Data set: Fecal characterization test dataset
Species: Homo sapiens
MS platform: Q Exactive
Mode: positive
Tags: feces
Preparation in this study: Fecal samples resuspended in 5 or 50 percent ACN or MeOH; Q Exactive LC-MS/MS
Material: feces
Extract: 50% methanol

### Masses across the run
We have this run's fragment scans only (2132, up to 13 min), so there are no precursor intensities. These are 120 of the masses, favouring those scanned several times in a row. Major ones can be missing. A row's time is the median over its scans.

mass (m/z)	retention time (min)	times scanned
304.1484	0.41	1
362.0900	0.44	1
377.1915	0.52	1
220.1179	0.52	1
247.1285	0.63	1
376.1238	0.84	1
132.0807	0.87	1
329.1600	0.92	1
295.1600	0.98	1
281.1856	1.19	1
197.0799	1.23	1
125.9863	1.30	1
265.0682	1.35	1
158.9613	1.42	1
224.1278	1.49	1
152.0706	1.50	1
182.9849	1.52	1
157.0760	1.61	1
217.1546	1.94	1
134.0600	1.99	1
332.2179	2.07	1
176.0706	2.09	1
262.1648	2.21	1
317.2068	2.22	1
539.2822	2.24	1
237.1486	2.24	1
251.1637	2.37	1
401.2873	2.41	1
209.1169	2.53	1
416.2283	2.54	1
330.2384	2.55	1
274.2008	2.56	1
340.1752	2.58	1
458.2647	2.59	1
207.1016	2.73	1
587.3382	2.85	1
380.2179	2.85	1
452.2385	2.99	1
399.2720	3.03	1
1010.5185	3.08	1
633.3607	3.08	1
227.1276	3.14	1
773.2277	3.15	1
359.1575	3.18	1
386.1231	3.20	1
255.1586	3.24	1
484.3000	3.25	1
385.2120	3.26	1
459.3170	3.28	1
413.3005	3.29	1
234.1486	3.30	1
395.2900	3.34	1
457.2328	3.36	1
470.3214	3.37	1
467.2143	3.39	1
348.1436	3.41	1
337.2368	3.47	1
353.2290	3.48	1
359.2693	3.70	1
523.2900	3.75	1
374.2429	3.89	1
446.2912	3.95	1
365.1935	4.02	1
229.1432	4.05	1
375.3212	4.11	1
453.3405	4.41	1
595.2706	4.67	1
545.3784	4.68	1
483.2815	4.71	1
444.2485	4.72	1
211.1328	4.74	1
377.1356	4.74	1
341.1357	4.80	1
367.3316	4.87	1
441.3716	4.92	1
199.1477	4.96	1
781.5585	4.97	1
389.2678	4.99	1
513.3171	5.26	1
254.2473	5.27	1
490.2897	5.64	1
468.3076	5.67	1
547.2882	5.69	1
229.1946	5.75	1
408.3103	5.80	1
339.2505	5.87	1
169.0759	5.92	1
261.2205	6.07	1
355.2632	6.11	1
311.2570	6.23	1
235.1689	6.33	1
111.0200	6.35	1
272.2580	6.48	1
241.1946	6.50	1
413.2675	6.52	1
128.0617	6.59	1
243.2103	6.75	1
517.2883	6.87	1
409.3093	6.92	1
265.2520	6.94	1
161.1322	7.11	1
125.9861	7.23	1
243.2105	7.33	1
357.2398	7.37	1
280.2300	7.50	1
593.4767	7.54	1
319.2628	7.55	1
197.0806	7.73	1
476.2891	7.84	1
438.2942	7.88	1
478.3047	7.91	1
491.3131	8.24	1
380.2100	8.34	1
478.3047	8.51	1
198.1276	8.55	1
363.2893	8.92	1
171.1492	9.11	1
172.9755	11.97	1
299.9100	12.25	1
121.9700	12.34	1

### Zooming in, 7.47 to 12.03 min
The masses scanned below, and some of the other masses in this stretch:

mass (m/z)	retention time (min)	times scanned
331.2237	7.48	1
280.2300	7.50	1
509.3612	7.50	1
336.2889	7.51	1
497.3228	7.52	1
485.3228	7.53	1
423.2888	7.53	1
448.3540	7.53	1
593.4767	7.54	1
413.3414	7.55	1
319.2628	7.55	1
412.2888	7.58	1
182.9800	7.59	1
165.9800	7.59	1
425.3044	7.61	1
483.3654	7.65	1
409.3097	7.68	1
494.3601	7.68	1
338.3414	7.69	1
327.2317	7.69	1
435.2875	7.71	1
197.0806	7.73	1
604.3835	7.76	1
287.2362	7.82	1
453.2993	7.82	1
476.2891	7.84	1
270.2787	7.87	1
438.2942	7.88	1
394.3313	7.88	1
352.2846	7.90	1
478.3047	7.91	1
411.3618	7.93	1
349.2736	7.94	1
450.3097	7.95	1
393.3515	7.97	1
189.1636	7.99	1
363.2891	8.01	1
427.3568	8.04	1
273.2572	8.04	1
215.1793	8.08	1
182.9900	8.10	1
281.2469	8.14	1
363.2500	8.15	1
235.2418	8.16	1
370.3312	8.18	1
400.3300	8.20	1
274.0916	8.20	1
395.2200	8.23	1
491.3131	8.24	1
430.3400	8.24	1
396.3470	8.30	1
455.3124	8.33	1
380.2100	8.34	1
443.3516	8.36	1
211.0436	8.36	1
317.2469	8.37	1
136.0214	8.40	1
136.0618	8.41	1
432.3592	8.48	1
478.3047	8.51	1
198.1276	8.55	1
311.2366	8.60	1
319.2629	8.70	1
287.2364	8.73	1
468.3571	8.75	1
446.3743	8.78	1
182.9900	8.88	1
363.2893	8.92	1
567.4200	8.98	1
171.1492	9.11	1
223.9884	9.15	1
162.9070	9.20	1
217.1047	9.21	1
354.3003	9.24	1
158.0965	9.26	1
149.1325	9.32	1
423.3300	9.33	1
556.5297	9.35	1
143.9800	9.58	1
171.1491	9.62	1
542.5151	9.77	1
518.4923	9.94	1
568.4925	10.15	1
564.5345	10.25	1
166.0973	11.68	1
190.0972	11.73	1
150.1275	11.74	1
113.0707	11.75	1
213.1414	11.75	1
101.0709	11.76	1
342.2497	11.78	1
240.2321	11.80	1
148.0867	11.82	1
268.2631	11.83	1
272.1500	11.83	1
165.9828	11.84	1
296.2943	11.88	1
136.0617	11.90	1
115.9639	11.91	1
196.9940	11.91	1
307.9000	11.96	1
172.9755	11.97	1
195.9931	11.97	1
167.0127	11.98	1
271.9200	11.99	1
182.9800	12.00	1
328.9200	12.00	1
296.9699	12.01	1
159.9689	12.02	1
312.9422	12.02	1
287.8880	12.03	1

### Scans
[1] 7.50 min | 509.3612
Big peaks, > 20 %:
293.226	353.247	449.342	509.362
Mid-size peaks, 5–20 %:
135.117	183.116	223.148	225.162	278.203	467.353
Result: Tentatively dehydropachymic acid, C=C(CCC(C(=O)O)C1C(O)CC2(C)C3=CCC4C(C)(CCC(OC(C)=O)C4(C)C)C3=CCC12C)C(C)C (C33H50O5, [M+H-H2O]+). Estimated probability 0.53.
Ranked candidates for C33H50O5 [M+H-H2O]+: 0.53 dehydropachymic acid, C=C(CCC(C(=O)O)C1C(O)CC2(C)C3=CCC4C(C)(CCC(OC(C)=O)C4(C)C)C3=CCC12C)C(C)C; 0.47 something else
Peak assignments: m/z 135.117 C10H15+; m/z 183.116 C14H15+; m/z 223.148 C17H19+; m/z 293.226 C22H29+; m/z 353.247 C24H33O2+; m/z 449.342 C31H45O2+; m/z 467.353 C31H47O3+; m/z 509.362 C33H49O4+ (precursor)

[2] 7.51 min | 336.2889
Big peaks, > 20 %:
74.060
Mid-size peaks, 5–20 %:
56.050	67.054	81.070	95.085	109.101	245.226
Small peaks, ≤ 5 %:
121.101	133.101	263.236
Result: Level 3: related to NAE 18:2, with +C (+12.0000 Da). Ion C21H38NO2+, neutral C21H37NO2. The link is tentative.
Peak assignments: m/z 67.054 C5H7+; m/z 74.060 C3H8NO+; m/z 81.070 C6H9+; m/z 95.085 C7H11+; m/z 109.101 C8H13+; m/z 121.101 C9H13+; m/z 133.101 C10H13+; m/z 245.226 C18H29+

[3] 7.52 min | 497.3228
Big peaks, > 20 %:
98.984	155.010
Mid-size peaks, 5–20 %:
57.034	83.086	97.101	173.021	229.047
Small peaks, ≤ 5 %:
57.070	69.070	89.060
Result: Lipid LPG O-18:1 (C24H49O8P, [M+H]+); chains and positions are not fixed. Estimated probability 0.95.
Peak assignments: m/z 57.034 C3H5O+; m/z 69.070 C5H9+; m/z 83.086 C6H11+; m/z 97.101 C7H13+; m/z 98.984 H4O4P+; m/z 155.010 C3H8O5P+; m/z 173.021 C3H10O6P+; m/z 229.047 C6H14O7P+

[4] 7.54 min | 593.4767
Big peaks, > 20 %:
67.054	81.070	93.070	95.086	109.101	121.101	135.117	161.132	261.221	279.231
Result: Ion formula C36H65O6+; adduct and structure open. Estimated probability 0.99.
Peak assignments: m/z 67.054 C5H7+; m/z 81.070 C6H9+; m/z 93.070 C7H9+; m/z 95.086 C7H11+; m/z 109.101 C8H13+; m/z 121.101 C9H13+; m/z 135.117 C10H15+; m/z 161.132 C12H17+; m/z 261.221 C18H29O+; m/z 279.231 C18H31O2+

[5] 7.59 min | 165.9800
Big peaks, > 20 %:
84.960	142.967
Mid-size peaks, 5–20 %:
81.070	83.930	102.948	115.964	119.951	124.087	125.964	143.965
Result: No formula scored well. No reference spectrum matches.

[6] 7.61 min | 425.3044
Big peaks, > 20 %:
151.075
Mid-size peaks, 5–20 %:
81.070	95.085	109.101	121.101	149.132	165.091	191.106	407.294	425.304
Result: Ion formula C28H41O3+; adduct and structure open. Estimated probability 0.98.
Peak assignments: m/z 81.070 C6H9+; m/z 95.085 C7H11+; m/z 109.101 C8H13+; m/z 121.101 C9H13+; m/z 149.132 C11H17+; m/z 151.075 C9H11O2+; m/z 165.091 C10H13O2+; m/z 191.106 C12H15O2+; m/z 407.294 C28H39O2+; m/z 425.304 C28H41O3+ (precursor)

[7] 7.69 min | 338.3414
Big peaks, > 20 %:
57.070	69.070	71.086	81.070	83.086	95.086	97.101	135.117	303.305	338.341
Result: [M+H]+ of FA 22:1 amide, C22H43NO; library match, given at the level the spectrum supports.
Peak assignments: m/z 57.070 C4H9+; m/z 69.070 C5H9+; m/z 71.086 C5H11+; m/z 81.070 C6H9+; m/z 83.086 C6H11+; m/z 95.086 C7H11+; m/z 97.101 C7H13+; m/z 135.117 C10H15+; m/z 303.305 C22H39+; m/z 338.341 C22H44NO+ (precursor)

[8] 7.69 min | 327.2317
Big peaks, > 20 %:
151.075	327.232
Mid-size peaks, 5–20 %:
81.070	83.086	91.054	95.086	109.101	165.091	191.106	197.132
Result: Ion formula C22H31O2+; adduct and structure open. Estimated probability 0.99.
Peak assignments: m/z 81.070 C6H9+; m/z 83.086 C6H11+; m/z 91.054 C7H7+; m/z 95.086 C7H11+; m/z 109.101 C8H13+; m/z 151.075 C9H11O2+; m/z 165.091 C10H13O2+; m/z 191.106 C12H15O2+; m/z 197.132 C15H17+; m/z 327.232 C22H31O2+ (precursor)

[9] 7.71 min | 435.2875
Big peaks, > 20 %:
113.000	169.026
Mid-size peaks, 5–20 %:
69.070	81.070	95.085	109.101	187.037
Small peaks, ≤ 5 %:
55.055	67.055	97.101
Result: C22H44O6P+; most likely C22H43O6P as [M+H]+. No structure assigned. Estimated probability 0.97.
Ranked candidates for C22H43O6P [M+H]+: 0.15 CCCCCCCCC=CCCCCCCC=COCC(O)COP(=O)(O)OC (in silico); 0.85 something else
Peak assignments: m/z 55.055 C4H7+; m/z 67.055 C5H7+; m/z 69.070 C5H9+; m/z 81.070 C6H9+; m/z 95.085 C7H11+; m/z 97.101 C7H13+; m/z 109.101 C8H13+; m/z 113.000 CH6O4P+; m/z 169.026 C4H10O5P+; m/z 187.037 C4H12O6P+

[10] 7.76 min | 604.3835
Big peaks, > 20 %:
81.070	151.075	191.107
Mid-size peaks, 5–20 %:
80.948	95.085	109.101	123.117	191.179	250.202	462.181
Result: C34H54NO8+; most likely C34H50O8 as [M+NH4]+. No structure assigned. Estimated probability 0.96.
Peak assignments: m/z 81.070 C6H9+; m/z 95.085 C7H11+; m/z 109.101 C8H13+; m/z 123.117 C9H15+; m/z 151.075 C9H11O2+; m/z 191.107 C12H15O2+; m/z 191.179 C14H23+; m/z 250.202 C12H28NO4+

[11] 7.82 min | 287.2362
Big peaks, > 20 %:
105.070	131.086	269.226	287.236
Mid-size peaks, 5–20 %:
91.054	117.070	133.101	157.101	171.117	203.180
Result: Ion formula C20H31O+; adduct and structure open. Estimated probability 1.00.
Peak assignments: m/z 91.054 C7H7+; m/z 105.070 C8H9+; m/z 117.070 C9H9+; m/z 131.086 C10H11+; m/z 133.101 C10H13+; m/z 157.101 C12H13+; m/z 171.117 C13H15+; m/z 203.180 C15H23+; m/z 269.226 C20H29+; m/z 287.236 C20H31O+ (precursor)

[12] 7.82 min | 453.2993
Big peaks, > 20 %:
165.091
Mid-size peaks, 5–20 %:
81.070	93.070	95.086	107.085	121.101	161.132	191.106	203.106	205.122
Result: Ion formula C29H41O4+; adduct and structure open. Estimated probability 0.99. Class: Prenol lipids.
Peak assignments: m/z 81.070 C6H9+; m/z 93.070 C7H9+; m/z 95.086 C7H11+; m/z 107.085 C8H11+; m/z 121.101 C9H13+; m/z 161.132 C12H17+; m/z 165.091 C10H13O2+; m/z 191.106 C12H15O2+; m/z 203.106 C13H15O2+; m/z 205.122 C13H17O2+

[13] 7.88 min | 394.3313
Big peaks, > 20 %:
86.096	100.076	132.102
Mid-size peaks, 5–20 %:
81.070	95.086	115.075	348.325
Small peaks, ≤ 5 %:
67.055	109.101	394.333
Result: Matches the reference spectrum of FA 18:2 amide of leucine: C24H43NO3, ion [M+H]+. The chain is known only by its carbons and double bonds.
Peak assignments: m/z 67.055 C5H7+; m/z 81.070 C6H9+; m/z 86.096 C5H12N+; m/z 95.086 C7H11+; m/z 109.101 C8H13+; m/z 132.102 C6H14NO2+; m/z 348.325 C23H42NO+; m/z 394.333 C24H44NO3+ (precursor)

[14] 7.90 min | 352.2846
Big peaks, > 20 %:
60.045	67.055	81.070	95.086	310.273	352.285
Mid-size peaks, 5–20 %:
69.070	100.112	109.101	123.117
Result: Ion formula C21H38NO3+; adduct and structure open. Estimated probability 0.99.
Peak assignments: m/z 60.045 C2H6NO+; m/z 67.055 C5H7+; m/z 69.070 C5H9+; m/z 81.070 C6H9+; m/z 95.086 C7H11+; m/z 100.112 C6H14N+; m/z 109.101 C8H13+; m/z 123.117 C9H15+; m/z 310.273 C19H36NO2+; m/z 352.285 C21H38NO3+ (precursor)

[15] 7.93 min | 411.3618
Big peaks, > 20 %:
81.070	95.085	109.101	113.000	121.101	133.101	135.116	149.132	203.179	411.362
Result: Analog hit: Beta-Boswellic acid | CC1CCC2(C)CCC3(C)C(=CCC4C5(C)CCC(O)C(C)(C(=O)O)C5CCC43C)C2C1C | [M+H-H2O]+ | delta -27.9949 | -CO. Ion formula C29H47O+. The scaffold is a hypothesis.
Peak assignments: m/z 81.070 C6H9+; m/z 95.085 C7H11+; m/z 109.101 C8H13+; m/z 121.101 C9H13+; m/z 133.101 C10H13+; m/z 135.116 C10H15+; m/z 149.132 C11H17+; m/z 203.179 C15H23+; m/z 411.362 C29H47O+ (precursor)

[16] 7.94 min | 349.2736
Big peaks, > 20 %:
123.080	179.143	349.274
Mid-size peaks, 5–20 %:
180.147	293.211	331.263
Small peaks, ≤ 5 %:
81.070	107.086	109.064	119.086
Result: Ion formula C22H37O3+; adduct and structure open. Estimated probability 1.00.
Peak assignments: m/z 81.070 C6H9+; m/z 109.064 C7H9O+; m/z 123.080 C8H11O+; m/z 179.143 C12H19O+; m/z 293.211 C18H29O3+; m/z 331.263 C22H35O2+; m/z 349.274 C22H37O3+ (precursor)

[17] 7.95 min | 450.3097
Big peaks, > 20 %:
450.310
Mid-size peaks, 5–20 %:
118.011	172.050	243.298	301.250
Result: Ion formula probably C24H46NNaO3P+.

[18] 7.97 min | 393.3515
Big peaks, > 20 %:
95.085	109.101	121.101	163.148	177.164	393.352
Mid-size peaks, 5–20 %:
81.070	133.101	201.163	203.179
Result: Ion formula C29H45+; adduct and structure open. Estimated probability 1.00.
Peak assignments: m/z 81.070 C6H9+; m/z 95.085 C7H11+; m/z 109.101 C8H13+; m/z 121.101 C9H13+; m/z 133.101 C10H13+; m/z 163.148 C12H19+; m/z 177.164 C13H21+; m/z 201.163 C15H21+; m/z 203.179 C15H23+; m/z 393.352 C29H45+ (precursor)

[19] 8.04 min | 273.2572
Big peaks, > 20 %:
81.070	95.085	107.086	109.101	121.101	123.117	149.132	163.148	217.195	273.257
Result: Ion formula C20H33+; adduct and structure open. Estimated probability 1.00.
Peak assignments: m/z 81.070 C6H9+; m/z 95.085 C7H11+; m/z 107.086 C8H11+; m/z 109.101 C8H13+; m/z 121.101 C9H13+; m/z 123.117 C9H15+; m/z 149.132 C11H17+; m/z 163.148 C12H19+; m/z 217.195 C16H25+; m/z 273.257 C20H33+ (precursor)

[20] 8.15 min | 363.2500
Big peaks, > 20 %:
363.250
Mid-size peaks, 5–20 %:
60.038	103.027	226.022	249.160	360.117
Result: Ion formula probably C20H36NaO4+.

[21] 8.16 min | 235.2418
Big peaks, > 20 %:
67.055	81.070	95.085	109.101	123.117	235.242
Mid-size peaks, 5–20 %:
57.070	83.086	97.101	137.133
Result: Ion formula C17H31+; adduct and structure open. Estimated probability 1.00.
Ranked candidates: 0.07 heptadeca-8,10-dien-7-ol, CCCCCCC=CC=CC(O)CCCCCC as [M+H-H2O]+; 0.07 heptadeca-9,11-dien-8-ol, CCCCCC=CC=CC(O)CCCCCCC as [M+H-H2O]+; 0.07 heptadeca-7,9-dien-6-ol, CCCCCCCC=CC=CC(O)CCCCC as [M+H-H2O]+; 0.07 3Z,6Z,9Z-Heptadecatriene, CCC=CCC=CCC=CCCCCCCC as [M+H]+; 0.72 something else
Peak assignments: m/z 57.070 C4H9+; m/z 67.055 C5H7+; m/z 81.070 C6H9+; m/z 83.086 C6H11+; m/z 95.085 C7H11+; m/z 97.101 C7H13+; m/z 109.101 C8H13+; m/z 123.117 C9H15+; m/z 137.133 C10H17+; m/z 235.242 C17H31+ (precursor)

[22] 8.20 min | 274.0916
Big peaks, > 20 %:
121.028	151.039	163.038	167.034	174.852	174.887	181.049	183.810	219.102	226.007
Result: Ion formula C11H16NO7+; adduct and structure open. Estimated probability 1.00.
Peak assignments: m/z 121.028 C7H5O2+; m/z 151.039 C8H7O3+; m/z 163.038 C9H7O3+; m/z 167.034 C8H7O4+; m/z 181.049 C9H9O4+

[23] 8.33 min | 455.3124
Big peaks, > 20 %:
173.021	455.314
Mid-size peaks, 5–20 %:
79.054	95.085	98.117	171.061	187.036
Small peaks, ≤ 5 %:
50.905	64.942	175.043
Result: C27H44NaO4+; most likely C27H44O4 as [M+Na]+. No structure assigned. Estimated probability 0.70.
Ranked candidates for C27H44O4 [M+Na]+: 0.28 Calcitetrol, C=C1C(=CC=C2CCCC3(C)C2CCC3C(C)CCC(O)C(C)(C)O)CC(O)CC1O; 0.72 something else
Peak assignments: m/z 79.054 C6H7+; m/z 95.085 C7H11+; m/z 173.021 C8H6NaO3+; m/z 187.036 C9H8NaO3+; m/z 455.314 C27H44NaO4+ (precursor)

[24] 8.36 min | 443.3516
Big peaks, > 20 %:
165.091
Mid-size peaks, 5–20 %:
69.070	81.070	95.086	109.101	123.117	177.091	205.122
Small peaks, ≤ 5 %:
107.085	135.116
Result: Ion formula C29H47O3+; adduct and structure open. Estimated probability 1.00. Class: Prenol lipids.
Peak assignments: m/z 69.070 C5H9+; m/z 81.070 C6H9+; m/z 95.086 C7H11+; m/z 109.101 C8H13+; m/z 123.117 C9H15+; m/z 165.091 C10H13O2+; m/z 177.091 C11H13O2+; m/z 205.122 C13H17O2+

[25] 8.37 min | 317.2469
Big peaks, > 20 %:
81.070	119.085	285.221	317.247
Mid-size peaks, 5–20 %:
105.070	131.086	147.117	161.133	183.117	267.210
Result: Ion formula C21H33O2+; adduct and structure open. Estimated probability 1.00.
Peak assignments: m/z 81.070 C6H9+; m/z 105.070 C8H9+; m/z 119.085 C9H11+; m/z 131.086 C10H11+; m/z 147.117 C11H15+; m/z 161.133 C12H17+; m/z 267.210 C20H27+; m/z 285.221 C20H29O+; m/z 317.247 C21H33O2+ (precursor)

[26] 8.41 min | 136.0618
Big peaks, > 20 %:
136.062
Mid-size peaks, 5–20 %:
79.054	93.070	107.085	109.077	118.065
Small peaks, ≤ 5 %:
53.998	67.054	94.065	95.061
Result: Ion formula probably C5H6N5+. The call may need more than this one scan.

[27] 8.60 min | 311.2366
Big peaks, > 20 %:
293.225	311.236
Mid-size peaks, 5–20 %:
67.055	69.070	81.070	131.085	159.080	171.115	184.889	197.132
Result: Ion formula C22H31O+; adduct and structure open. Estimated probability 0.96.
Peak assignments: m/z 67.055 C5H7+; m/z 69.070 C5H9+; m/z 81.070 C6H9+; m/z 131.085 C10H11+; m/z 159.080 C11H11O+; m/z 197.132 C15H17+; m/z 293.225 C22H29+; m/z 311.236 C22H31O+ (precursor)

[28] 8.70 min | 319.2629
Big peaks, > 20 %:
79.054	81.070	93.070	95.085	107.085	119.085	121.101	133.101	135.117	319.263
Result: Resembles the [M+H-H2O]+ spectrum of FA 20:3;O (m/z 305.2475); the precursor differs by +CH2. Ion formula C21H35O2+. Reads as one more CH2 (methylated form or homolog). The scaffold is a hypothesis.
Peak assignments: m/z 79.054 C6H7+; m/z 81.070 C6H9+; m/z 93.070 C7H9+; m/z 95.085 C7H11+; m/z 107.085 C8H11+; m/z 119.085 C9H11+; m/z 121.101 C9H13+; m/z 133.101 C10H13+; m/z 135.117 C10H15+; m/z 319.263 C21H35O2+ (precursor)

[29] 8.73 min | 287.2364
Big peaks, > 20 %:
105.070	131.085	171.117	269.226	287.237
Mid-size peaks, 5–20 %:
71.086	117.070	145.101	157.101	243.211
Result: Ion formula C20H31O+; adduct and structure open. Estimated probability 1.00.
Peak assignments: m/z 71.086 C5H11+; m/z 105.070 C8H9+; m/z 117.070 C9H9+; m/z 131.085 C10H11+; m/z 145.101 C11H13+; m/z 157.101 C12H13+; m/z 171.117 C13H15+; m/z 243.211 C18H27+; m/z 269.226 C20H29+; m/z 287.237 C20H31O+ (precursor)

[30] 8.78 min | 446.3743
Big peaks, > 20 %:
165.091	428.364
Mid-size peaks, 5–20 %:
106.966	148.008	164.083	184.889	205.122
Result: Losses from the precursor: H2O to 428.364. Candidate ion formulas, none certain: C27H48N3O2+ 0.30; C25H53NO3P+ 0.19. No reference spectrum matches.

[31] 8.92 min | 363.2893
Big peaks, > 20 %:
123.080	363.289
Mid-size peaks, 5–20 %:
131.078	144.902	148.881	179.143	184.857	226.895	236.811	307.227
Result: Ion formula C23H39O3+; adduct and structure open. A better scan would help confirm this. Estimated probability 0.96.
Peak assignments: m/z 123.080 C8H11O+; m/z 179.143 C12H19O+; m/z 307.227 C19H31O3+; m/z 363.289 C23H39O3+ (precursor)

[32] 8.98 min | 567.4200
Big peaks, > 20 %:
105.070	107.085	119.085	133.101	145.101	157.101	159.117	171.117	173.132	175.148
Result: C40H55O2+; most likely C40H54O2 as [M+H]+. No structure assigned. Estimated probability 0.85.
Ranked candidates for C40H54O2 [M+H]+: 0.11 Diatoxanthin, CC(C#CC1=C(C)CC(O)CC1(C)C)=CC=CC(C)=CC=CC=C(C)C=CC=C(C)C=CC1=C(C)CC(O)CC1(C)C; 0.89 something else
Peak assignments: m/z 105.070 C8H9+; m/z 107.085 C8H11+; m/z 119.085 C9H11+; m/z 133.101 C10H13+; m/z 145.101 C11H13+; m/z 157.101 C12H13+; m/z 159.117 C12H15+; m/z 171.117 C13H15+; m/z 173.132 C13H17+; m/z 175.148 C13H19+

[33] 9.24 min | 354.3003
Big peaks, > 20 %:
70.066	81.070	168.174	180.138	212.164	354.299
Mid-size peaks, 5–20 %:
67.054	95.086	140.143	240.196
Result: Ion formula C21H40NO3+; adduct and structure open. Estimated probability 0.99.
Peak assignments: m/z 67.054 C5H7+; m/z 70.066 C4H8N+; m/z 81.070 C6H9+; m/z 95.086 C7H11+; m/z 140.143 C9H18N+; m/z 168.174 C11H22N+; m/z 180.138 C11H18NO+; m/z 212.164 C12H22NO2+; m/z 240.196 C14H26NO2+; m/z 354.299 C21H40NO3+ (precursor)

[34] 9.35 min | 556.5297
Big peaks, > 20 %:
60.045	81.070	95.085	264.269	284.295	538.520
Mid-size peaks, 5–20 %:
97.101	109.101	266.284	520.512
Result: C34H70NO4+; most likely C34H69NO4 as [M+H]+. No structure assigned. Estimated probability 0.99. Class: Sphingolipids.
Peak assignments: m/z 60.045 C2H6NO+; m/z 81.070 C6H9+; m/z 95.085 C7H11+; m/z 97.101 C7H13+; m/z 109.101 C8H13+; m/z 264.269 C18H34N+; m/z 266.284 C18H36N+; m/z 284.295 C18H38NO+; m/z 538.520 C34H68NO3+

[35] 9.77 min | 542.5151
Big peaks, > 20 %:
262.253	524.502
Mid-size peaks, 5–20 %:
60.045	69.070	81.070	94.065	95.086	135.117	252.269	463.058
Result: C33H68NO4+; most likely C33H67NO4 as [M+H]+. No structure assigned. A better scan would help confirm this. Estimated probability 0.79.
Peak assignments: m/z 60.045 C2H6NO+; m/z 69.070 C5H9+; m/z 81.070 C6H9+; m/z 94.065 C6H8N+; m/z 95.086 C7H11+; m/z 135.117 C10H15+; m/z 252.269 C17H34N+; m/z 262.253 C18H32N+; m/z 524.502 C33H66NO3+

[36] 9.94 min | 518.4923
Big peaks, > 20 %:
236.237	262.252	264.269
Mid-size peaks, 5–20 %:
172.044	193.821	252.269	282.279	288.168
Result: Level 3: Cer 34:2;O2 | C34H65NO3 | [M+H-H2O]+.
Peak assignments: m/z 236.237 C16H30N+; m/z 252.269 C17H34N+; m/z 262.252 C18H32N+; m/z 264.269 C18H34N+; m/z 282.279 C18H36NO+

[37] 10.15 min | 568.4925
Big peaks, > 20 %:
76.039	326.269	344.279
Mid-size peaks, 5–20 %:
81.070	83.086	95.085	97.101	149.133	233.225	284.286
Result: Ion formula C34H66NO5+; adduct and structure open. Estimated probability 1.00. Class: Carboxylic acids and derivatives.
Peak assignments: m/z 76.039 C2H6NO2+; m/z 81.070 C6H9+; m/z 83.086 C6H11+; m/z 95.085 C7H11+; m/z 97.101 C7H13+; m/z 149.133 C11H17+; m/z 326.269 C19H36NO3+; m/z 344.279 C19H38NO4+

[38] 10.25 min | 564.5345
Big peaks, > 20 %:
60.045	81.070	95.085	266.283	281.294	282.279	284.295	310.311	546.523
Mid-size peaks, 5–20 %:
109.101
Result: Tentatively the lipid Cer 36:2;O2 (C36H69NO3, [M+H]+). Estimated probability 0.64.
Peak assignments: m/z 60.045 C2H6NO+; m/z 81.070 C6H9+; m/z 95.085 C7H11+; m/z 109.101 C8H13+; m/z 266.283 C18H36N+; m/z 282.279 C18H36NO+; m/z 284.295 C18H38NO+; m/z 310.311 C20H40NO+; m/z 546.523 C36H68NO2+

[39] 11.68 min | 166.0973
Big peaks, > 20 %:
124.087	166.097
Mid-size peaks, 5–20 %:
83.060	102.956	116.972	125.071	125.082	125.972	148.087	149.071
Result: C8H12N3O+; most likely C8H11N3O as [M+H]+. No structure assigned. Estimated probability 0.88.
Ranked candidates for C8H11N3O [M+H]+: 0.08 N-(4,6-dimethylpyrimidin-2-yl)acetamide, CC(=O)Nc1nc(C)cc(C)n1; 0.04 N-(2,6-dimethylpyrimidin-4-yl)acetamide, CC(=O)Nc1cc(C)nc(C)n1 (in silico); 0.04 1-(4,6-dimethyl-1,3,5-triazin-2-yl)propan-2-one, CC(=O)Cc1nc(C)nc(C)n1; 0.84 something else
Peak assignments: m/z 83.060 C4H7N2+; m/z 124.087 C6H10N3+; m/z 125.071 C6H9N2O+; m/z 148.087 C8H10N3+; m/z 149.071 C8H9N2O+; m/z 166.097 C8H12N3O+ (precursor)

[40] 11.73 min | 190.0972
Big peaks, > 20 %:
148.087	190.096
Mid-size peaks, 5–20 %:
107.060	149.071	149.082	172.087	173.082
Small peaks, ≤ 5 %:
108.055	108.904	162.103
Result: C10H12N3O+; most likely C10H11N3O as [M+H]+. No structure assigned. Estimated probability 0.76.
Ranked candidates for C10H11N3O [M+H]+: 0.10 Cc1cc(C)n2c(=O)cc(C)nc2n1 (in silico); 0.90 something else
Peak assignments: m/z 107.060 C6H7N2+; m/z 108.055 C5H6N3+; m/z 148.087 C8H10N3+; m/z 149.071 C8H9N2O+; m/z 162.103 C9H12N3+; m/z 172.087 C10H10N3+; m/z 190.096 C10H12N3O+ (precursor)

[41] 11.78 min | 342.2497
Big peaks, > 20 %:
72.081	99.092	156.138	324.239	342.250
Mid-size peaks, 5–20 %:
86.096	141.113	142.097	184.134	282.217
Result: C16H32N5O3+; most likely C16H31N5O3 as [M+H]+. No structure assigned. Estimated probability 0.95.
Ranked candidates for C16H31N5O3 [M+H]+: 0.15 CCCC(=O)NC(CC(C)C)C(=O)NC(C=O)CCCN=C(N)N; 0.04 CC(C)CC(=O)NC(C(=O)NC(C=O)CCCNC(=N)N)C(C)C (in silico); 0.81 something else
Peak assignments: m/z 72.081 C4H10N+; m/z 86.096 C5H12N+; m/z 99.092 C5H11N2+; m/z 141.113 C6H13N4+; m/z 142.097 C6H12N3O+; m/z 156.138 C9H18NO+; m/z 184.134 C10H18NO2+; m/z 282.217 C15H28N3O2+; m/z 324.239 C16H30N5O2+; m/z 342.250 C16H32N5O3+ (precursor)

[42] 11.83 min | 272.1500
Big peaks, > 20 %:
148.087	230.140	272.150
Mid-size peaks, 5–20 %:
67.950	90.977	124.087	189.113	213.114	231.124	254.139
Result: Ion C14H18N5O+; neutral C14H17N5O, RDBE 9; structure open.
Peak assignments: m/z 124.087 C6H10N3+; m/z 148.087 C8H10N3+; m/z 189.113 C10H13N4+; m/z 213.114 C12H13N4+; m/z 230.140 C12H16N5+; m/z 231.124 C12H15N4O+; m/z 254.139 C14H16N5+; m/z 272.150 C14H18N5O+ (precursor)

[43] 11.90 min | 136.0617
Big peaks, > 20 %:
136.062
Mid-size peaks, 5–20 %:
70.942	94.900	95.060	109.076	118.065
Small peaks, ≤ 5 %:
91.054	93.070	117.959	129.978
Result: Ion formula probably C5H6N5+.

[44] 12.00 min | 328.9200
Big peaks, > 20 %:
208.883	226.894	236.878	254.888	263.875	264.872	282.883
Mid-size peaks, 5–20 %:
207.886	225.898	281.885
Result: Reads as inorganic or metal-containing ion. Estimated probability 0.80.

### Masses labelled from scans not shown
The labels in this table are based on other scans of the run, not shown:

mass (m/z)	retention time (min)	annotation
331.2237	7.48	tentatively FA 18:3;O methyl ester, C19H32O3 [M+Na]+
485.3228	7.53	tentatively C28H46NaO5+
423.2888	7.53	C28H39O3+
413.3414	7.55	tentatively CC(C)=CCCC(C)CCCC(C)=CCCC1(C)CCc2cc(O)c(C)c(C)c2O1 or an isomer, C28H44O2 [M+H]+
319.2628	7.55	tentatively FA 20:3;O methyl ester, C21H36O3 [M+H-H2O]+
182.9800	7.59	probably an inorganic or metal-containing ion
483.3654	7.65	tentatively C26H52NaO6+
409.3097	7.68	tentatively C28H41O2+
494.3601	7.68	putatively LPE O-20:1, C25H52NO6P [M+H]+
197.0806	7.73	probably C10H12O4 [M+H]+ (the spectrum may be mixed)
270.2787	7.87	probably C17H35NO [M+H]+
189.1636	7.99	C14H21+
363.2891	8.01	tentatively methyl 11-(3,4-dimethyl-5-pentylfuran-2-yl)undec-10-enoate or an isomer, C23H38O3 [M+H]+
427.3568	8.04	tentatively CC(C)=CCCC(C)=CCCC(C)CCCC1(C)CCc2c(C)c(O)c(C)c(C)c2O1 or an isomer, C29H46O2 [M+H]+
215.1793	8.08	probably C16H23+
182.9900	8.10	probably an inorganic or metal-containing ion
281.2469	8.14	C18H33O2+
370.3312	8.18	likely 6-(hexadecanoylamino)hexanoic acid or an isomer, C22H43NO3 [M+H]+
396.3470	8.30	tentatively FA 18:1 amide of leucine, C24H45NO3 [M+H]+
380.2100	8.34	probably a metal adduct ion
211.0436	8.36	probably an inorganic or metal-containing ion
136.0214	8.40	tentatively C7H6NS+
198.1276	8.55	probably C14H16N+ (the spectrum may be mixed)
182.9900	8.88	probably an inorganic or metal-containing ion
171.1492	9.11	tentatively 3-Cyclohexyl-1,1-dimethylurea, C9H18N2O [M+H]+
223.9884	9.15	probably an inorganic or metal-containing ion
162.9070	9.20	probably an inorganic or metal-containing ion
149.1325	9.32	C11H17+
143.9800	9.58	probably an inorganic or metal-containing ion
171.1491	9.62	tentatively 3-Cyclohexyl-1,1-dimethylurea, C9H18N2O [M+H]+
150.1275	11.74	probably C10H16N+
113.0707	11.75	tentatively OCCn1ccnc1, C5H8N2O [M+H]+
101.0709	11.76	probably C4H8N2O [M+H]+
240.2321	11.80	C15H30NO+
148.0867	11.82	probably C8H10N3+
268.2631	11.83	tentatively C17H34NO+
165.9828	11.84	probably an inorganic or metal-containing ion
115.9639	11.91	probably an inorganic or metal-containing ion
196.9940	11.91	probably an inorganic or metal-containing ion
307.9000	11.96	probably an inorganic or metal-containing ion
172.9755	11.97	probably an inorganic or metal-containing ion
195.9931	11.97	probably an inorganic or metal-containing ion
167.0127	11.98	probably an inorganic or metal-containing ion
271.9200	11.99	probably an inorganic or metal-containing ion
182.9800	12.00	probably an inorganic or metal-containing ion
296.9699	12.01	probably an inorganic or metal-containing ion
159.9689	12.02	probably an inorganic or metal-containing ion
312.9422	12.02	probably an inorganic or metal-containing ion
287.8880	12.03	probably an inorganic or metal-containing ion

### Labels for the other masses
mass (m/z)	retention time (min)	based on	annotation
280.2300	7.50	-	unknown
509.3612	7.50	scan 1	tentatively dehydropachymic acid, C33H50O5 [M+H-H2O]+
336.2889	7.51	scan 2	C21H38NO2+
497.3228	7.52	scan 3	LPG O-18:1, C24H49O8P [M+H]+
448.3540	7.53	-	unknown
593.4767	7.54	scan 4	C36H65O6+
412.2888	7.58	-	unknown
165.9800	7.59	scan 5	unknown
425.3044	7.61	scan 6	C28H41O3+
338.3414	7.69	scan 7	putatively FA 22:1 amide, C22H43NO [M+H]+, usually a lab contaminant
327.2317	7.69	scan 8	C22H31O2+
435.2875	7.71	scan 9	probably C22H43O6P [M+H]+
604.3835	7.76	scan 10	probably C34H50O8 [M+NH4]+
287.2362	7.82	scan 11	C20H31O+
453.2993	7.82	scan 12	C29H41O4+
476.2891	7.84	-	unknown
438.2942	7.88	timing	probably [M+2Na-H]+ of the molecule that gives 394.3313 (putatively FA 18:2 amide of leucine)
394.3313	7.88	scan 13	putatively FA 18:2 amide of leucine, C24H43NO3 [M+H]+
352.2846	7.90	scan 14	C21H38NO3+
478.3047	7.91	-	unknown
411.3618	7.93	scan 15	C29H47O+
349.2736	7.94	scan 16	C22H37O3+
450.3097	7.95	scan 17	tentatively C24H46NNaO3P+
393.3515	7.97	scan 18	C29H45+
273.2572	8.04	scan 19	C20H33+
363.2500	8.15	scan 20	tentatively C20H36NaO4+
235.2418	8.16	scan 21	C17H31+
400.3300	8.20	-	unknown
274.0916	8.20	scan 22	C11H16NO7+
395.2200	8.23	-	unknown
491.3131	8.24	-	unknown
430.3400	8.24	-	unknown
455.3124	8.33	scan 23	probably C27H44O4 [M+Na]+
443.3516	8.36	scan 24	C29H47O3+
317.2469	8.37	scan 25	C21H33O2+
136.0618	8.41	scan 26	tentatively C5H6N5+
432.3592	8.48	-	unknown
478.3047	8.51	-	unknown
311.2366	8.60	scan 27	C22H31O+
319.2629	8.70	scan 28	C21H35O2+
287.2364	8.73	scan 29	C20H31O+
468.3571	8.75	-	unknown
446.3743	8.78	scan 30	unknown
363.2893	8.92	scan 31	probably C23H39O3+
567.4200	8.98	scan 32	probably C40H54O2 [M+H]+
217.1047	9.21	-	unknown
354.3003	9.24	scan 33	C21H40NO3+
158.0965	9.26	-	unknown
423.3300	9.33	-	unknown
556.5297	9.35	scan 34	probably C34H69NO4 [M+H]+
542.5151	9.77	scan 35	probably C33H67NO4 [M+H]+
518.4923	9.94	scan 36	Cer 34:2;O2, C34H65NO3 [M+H-H2O]+
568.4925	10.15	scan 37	C34H66NO5+
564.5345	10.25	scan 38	tentatively Cer 36:2;O2, C36H69NO3 [M+H]+
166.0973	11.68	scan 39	probably C8H11N3O [M+H]+
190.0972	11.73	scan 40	probably C10H11N3O [M+H]+
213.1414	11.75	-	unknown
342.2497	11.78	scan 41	probably C16H31N5O3 [M+H]+
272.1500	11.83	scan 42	C14H18N5O+
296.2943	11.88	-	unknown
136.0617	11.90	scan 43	tentatively C5H6N5+
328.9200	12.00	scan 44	probably an inorganic or metal-containing ion

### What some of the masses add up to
- At 7.88 min, 2 masses probably come from one molecule, putatively FA 18:2 amide of leucine (C24H43NO3): 394.3313 [M+H]+ and 438.2942 [M+2Na-H]+.